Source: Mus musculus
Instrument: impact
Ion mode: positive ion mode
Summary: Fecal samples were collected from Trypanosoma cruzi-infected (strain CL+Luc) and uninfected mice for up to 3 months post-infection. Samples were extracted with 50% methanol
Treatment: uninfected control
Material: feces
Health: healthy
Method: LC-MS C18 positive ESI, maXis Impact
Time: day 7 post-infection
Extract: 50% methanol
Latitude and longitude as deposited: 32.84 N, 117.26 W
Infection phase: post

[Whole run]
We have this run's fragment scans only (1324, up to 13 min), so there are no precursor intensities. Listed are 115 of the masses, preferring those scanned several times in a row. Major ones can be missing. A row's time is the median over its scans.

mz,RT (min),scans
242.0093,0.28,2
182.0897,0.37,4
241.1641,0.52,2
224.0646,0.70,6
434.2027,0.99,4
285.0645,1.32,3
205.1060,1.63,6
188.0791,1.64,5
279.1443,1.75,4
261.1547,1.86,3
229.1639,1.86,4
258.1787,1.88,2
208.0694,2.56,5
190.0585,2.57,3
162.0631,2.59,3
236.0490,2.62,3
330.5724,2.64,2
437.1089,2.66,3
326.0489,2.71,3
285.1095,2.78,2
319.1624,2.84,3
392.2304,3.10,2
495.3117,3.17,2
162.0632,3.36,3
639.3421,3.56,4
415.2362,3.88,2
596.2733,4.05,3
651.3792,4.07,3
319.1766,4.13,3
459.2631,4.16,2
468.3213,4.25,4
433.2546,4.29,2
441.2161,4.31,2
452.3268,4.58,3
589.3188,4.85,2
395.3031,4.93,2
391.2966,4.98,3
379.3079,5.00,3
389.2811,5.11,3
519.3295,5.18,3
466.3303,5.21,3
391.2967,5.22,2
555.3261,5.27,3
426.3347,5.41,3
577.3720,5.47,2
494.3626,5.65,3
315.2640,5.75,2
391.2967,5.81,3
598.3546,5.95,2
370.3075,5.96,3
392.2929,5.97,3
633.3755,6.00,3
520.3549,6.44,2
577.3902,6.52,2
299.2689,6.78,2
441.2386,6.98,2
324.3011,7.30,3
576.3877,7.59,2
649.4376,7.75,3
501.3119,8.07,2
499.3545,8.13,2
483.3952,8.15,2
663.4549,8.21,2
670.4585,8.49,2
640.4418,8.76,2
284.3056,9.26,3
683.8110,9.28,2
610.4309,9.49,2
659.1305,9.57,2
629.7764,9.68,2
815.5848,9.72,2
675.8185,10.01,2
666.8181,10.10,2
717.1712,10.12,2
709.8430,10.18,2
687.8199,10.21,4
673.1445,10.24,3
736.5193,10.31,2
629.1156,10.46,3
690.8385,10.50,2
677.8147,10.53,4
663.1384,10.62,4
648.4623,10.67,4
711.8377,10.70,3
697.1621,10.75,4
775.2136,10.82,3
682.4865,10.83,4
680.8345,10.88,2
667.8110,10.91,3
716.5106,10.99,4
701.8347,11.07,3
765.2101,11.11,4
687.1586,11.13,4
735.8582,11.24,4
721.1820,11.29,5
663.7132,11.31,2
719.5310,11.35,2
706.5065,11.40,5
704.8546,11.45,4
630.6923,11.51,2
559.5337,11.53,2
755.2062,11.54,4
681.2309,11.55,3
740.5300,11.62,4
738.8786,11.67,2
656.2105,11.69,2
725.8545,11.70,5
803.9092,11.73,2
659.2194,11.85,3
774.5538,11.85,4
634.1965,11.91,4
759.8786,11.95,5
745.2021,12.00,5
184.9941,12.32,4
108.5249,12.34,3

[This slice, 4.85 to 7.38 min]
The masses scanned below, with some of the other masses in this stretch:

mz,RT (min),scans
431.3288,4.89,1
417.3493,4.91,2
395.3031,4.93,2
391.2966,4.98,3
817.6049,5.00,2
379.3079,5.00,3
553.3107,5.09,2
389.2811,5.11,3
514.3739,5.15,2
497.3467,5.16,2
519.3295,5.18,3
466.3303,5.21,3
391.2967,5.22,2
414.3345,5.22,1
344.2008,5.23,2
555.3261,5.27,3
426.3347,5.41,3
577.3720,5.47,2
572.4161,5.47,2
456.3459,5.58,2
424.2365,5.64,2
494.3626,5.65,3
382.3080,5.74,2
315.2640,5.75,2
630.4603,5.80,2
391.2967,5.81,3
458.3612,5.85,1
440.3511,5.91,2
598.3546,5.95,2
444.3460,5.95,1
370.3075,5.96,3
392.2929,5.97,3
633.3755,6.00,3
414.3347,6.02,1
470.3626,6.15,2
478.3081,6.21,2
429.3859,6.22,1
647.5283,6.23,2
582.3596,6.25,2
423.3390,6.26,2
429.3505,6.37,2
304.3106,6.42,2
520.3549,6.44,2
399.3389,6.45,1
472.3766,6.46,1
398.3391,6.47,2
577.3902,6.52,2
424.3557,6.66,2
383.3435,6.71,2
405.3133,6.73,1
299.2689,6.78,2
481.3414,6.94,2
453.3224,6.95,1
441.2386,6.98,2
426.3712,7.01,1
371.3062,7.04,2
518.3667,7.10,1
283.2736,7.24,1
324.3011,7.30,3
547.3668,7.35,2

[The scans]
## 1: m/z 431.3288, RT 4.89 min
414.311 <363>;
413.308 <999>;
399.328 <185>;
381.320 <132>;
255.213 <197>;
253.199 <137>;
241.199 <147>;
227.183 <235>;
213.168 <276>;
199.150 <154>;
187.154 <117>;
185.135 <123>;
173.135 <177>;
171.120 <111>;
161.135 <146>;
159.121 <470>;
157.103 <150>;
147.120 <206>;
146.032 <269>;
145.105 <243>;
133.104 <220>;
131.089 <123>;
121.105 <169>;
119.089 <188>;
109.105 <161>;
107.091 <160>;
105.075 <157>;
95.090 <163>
Not annotated.

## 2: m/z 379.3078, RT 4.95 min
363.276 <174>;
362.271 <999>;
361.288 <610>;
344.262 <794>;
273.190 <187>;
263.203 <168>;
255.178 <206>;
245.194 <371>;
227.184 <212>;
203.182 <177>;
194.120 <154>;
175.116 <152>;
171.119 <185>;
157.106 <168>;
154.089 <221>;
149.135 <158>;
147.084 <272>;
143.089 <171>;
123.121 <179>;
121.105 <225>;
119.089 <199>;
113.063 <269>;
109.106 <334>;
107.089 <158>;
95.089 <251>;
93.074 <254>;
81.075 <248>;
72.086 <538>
Not annotated.

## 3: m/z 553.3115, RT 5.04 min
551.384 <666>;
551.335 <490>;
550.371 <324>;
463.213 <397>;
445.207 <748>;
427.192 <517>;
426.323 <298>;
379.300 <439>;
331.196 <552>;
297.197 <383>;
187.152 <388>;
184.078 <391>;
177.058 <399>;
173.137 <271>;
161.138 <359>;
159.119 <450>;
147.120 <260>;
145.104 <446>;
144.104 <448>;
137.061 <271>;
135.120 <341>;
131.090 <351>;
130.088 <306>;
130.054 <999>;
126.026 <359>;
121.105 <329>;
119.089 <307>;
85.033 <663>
Unassigned.

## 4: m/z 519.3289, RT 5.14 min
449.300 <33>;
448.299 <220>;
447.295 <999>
Candidate ion formulas, none certain: C25H47N2O9+, score 0.17.

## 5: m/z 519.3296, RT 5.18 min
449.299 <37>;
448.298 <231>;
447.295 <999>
Candidate ion formulas, none certain: C25H47N2O9+, score 0.20.

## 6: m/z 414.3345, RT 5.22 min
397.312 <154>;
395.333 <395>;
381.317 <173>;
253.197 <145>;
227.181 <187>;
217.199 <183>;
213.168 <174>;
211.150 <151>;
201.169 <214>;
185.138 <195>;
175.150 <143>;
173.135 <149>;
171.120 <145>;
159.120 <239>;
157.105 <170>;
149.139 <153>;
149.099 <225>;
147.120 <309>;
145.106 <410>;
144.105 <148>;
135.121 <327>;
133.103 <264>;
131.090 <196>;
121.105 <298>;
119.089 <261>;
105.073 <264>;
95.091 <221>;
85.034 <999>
Unknown.

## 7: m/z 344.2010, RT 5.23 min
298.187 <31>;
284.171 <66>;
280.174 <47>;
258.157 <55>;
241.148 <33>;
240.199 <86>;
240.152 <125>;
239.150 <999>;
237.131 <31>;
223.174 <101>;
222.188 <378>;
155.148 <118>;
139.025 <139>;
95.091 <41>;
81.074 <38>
Candidate ion formulas, none certain: C16H30N3O3S+, score 0.09.

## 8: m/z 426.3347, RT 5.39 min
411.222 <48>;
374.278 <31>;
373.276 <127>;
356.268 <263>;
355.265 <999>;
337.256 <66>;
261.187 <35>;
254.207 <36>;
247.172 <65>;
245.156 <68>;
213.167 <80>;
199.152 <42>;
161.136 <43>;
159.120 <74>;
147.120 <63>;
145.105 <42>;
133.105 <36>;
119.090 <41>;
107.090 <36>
Candidate ion formulas, none certain: C28H44NO2+, score 0.10.

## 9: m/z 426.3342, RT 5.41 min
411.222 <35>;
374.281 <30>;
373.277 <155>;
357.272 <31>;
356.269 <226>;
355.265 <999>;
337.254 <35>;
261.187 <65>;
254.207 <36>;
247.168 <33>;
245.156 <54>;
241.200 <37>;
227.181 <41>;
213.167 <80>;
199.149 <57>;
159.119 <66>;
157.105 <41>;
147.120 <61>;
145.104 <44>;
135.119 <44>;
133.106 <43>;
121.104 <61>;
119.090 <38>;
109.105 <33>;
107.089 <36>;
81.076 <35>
Candidate ion formulas, none certain: C23H44N3O4+, score 0.15.

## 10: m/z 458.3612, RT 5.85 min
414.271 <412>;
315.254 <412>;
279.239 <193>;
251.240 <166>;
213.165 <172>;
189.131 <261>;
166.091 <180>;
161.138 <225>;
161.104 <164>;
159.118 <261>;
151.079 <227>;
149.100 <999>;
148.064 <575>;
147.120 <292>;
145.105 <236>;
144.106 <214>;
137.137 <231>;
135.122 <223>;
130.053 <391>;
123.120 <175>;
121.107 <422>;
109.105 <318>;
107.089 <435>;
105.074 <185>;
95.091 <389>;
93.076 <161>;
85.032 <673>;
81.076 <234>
No confident match or formula.

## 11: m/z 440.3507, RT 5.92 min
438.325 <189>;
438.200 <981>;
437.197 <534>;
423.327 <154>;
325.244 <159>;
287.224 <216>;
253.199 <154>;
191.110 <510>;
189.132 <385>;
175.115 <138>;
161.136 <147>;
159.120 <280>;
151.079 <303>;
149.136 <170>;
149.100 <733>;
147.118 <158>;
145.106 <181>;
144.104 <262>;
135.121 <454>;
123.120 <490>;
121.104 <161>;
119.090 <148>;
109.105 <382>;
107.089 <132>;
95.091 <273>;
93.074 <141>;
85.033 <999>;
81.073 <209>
Neutral losses: NH3 to 423.327.

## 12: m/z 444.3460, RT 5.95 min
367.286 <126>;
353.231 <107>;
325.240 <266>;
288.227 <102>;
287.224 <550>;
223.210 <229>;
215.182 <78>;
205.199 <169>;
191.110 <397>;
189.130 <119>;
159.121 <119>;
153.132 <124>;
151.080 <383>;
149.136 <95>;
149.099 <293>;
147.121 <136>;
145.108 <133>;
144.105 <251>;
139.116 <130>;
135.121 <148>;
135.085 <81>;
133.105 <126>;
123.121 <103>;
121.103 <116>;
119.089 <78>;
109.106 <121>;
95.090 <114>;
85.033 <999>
Not annotated.

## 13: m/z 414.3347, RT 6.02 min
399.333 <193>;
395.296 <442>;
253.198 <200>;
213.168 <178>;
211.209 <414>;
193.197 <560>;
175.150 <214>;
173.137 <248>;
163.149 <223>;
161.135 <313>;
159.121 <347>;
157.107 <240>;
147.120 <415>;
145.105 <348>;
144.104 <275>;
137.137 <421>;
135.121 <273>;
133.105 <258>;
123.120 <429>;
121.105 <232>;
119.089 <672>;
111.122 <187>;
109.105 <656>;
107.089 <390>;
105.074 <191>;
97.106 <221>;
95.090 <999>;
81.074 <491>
Unknown.

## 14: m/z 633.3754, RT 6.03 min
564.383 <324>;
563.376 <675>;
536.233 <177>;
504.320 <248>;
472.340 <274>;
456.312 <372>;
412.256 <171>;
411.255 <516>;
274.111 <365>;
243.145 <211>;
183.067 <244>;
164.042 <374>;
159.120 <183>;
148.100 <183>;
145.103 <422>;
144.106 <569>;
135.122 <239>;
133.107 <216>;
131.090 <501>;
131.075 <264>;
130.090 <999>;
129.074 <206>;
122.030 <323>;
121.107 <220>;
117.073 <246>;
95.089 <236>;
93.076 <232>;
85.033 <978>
No annotation.

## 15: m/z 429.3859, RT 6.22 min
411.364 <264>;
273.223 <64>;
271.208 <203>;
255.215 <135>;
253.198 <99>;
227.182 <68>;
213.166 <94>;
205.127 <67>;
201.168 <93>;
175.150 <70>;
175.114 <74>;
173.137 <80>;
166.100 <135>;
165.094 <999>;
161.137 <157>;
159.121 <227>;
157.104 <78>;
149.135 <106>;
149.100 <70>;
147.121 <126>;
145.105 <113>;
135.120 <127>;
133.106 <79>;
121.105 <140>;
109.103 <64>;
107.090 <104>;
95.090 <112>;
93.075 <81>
Ion formula probably C28H49N2O+. Some main peaks are unassigned, so the spectrum may be mixed.

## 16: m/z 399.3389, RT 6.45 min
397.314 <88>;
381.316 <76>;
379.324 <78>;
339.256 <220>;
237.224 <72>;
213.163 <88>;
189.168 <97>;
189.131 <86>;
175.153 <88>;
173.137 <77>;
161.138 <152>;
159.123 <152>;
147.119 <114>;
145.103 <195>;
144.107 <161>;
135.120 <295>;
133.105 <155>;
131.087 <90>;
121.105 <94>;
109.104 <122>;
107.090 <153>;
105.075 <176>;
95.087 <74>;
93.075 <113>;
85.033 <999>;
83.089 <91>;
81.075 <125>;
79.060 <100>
Not annotated.

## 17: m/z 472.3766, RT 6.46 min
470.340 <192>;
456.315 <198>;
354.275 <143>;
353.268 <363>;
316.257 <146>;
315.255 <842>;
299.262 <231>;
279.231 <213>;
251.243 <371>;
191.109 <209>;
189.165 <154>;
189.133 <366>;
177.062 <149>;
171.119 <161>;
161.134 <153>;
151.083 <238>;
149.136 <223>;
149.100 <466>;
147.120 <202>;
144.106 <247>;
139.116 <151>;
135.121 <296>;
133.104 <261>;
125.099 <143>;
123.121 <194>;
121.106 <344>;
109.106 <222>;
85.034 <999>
Unassigned.

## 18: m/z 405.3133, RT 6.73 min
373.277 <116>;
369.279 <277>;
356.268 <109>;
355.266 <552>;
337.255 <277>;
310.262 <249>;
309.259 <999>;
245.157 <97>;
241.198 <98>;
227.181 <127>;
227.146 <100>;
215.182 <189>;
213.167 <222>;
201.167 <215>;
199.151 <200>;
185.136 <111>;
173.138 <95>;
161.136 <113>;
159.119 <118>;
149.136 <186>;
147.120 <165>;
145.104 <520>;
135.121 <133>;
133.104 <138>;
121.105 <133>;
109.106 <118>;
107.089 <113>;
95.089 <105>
Ion formula probably C27H42NaO+. Another ion of the same compound would help confirm this. Some main peaks are unassigned, so the spectrum may be mixed.

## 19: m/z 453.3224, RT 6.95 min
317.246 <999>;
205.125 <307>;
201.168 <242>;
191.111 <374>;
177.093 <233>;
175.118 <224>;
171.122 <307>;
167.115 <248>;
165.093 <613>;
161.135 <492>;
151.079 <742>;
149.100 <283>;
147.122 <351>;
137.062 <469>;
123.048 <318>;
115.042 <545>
Ion formula probably C24H46NaO6+. A better scan would help confirm this.

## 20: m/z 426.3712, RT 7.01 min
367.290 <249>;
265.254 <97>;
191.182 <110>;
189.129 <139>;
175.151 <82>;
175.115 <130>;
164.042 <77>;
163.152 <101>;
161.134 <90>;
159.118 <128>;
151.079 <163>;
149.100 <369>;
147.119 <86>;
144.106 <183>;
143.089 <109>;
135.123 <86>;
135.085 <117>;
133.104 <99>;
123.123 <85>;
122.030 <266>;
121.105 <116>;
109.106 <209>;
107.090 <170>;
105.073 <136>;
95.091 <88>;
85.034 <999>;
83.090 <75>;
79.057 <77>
Not annotated.

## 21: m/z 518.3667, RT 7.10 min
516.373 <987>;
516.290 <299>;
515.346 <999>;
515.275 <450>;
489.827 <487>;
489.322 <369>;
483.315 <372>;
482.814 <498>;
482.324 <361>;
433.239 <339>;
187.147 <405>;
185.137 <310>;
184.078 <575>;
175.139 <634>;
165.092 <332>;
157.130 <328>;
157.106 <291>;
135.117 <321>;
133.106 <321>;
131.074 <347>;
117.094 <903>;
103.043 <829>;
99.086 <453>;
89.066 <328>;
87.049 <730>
Ion formula probably C27H52NO8+. This spectrum alone may not be enough to confirm it.

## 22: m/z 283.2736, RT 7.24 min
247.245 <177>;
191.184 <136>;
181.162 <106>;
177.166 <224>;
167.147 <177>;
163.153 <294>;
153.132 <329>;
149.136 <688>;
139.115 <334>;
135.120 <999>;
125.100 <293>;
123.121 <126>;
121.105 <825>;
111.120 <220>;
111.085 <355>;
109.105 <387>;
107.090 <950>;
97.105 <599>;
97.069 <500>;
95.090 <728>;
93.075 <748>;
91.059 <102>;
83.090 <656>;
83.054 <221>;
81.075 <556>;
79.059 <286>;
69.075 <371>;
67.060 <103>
Ion formula probably C17H35N2O+. This spectrum alone may not be enough to confirm it. Some main peaks are unassigned, so the spectrum may be mixed.

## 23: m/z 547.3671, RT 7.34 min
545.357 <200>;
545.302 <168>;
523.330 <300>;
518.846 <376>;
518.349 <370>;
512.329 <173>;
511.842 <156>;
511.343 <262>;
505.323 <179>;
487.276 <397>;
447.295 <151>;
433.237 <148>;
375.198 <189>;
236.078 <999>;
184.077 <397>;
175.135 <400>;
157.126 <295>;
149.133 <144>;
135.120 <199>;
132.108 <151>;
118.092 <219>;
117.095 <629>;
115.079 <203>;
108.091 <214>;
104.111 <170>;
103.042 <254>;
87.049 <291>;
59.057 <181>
Neutral losses: H2O + NH3 to 512.329, 2 H2O to 511.343, C3H6 to 505.323.

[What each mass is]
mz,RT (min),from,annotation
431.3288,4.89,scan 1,no label
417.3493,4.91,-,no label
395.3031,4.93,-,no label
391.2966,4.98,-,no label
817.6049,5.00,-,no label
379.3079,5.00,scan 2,no label
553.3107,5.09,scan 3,no label
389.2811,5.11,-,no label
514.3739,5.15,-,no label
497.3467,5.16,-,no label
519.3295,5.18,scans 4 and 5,no label
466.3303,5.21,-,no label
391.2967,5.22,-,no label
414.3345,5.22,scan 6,no label
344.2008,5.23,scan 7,no label
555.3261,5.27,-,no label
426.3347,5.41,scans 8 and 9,no label
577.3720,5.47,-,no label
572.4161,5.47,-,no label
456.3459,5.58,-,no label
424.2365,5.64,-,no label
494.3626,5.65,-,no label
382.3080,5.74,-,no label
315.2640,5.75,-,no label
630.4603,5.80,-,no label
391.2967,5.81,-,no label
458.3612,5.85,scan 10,no label
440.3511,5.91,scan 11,no label
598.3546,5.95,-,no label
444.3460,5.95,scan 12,no label
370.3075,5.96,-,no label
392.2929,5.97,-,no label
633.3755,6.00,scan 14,no label
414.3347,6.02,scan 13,no label
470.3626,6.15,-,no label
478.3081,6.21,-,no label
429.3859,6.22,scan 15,tentatively C28H49N2O+ (the spectrum may be mixed)
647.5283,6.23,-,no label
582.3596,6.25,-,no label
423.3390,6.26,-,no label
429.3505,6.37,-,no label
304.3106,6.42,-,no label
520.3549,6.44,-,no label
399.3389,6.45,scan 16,no label
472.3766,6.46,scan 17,no label
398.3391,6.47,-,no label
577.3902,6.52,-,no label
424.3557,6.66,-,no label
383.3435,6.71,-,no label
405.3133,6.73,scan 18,tentatively C27H42NaO+ (the spectrum may be mixed)
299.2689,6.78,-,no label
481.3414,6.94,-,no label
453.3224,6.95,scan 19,tentatively C24H46NaO6+
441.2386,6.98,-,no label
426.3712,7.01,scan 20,no label
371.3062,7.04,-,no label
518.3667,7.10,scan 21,tentatively C27H52NO8+
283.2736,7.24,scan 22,tentatively C17H35N2O+ (the spectrum may be mixed)
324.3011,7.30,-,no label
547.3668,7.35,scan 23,no label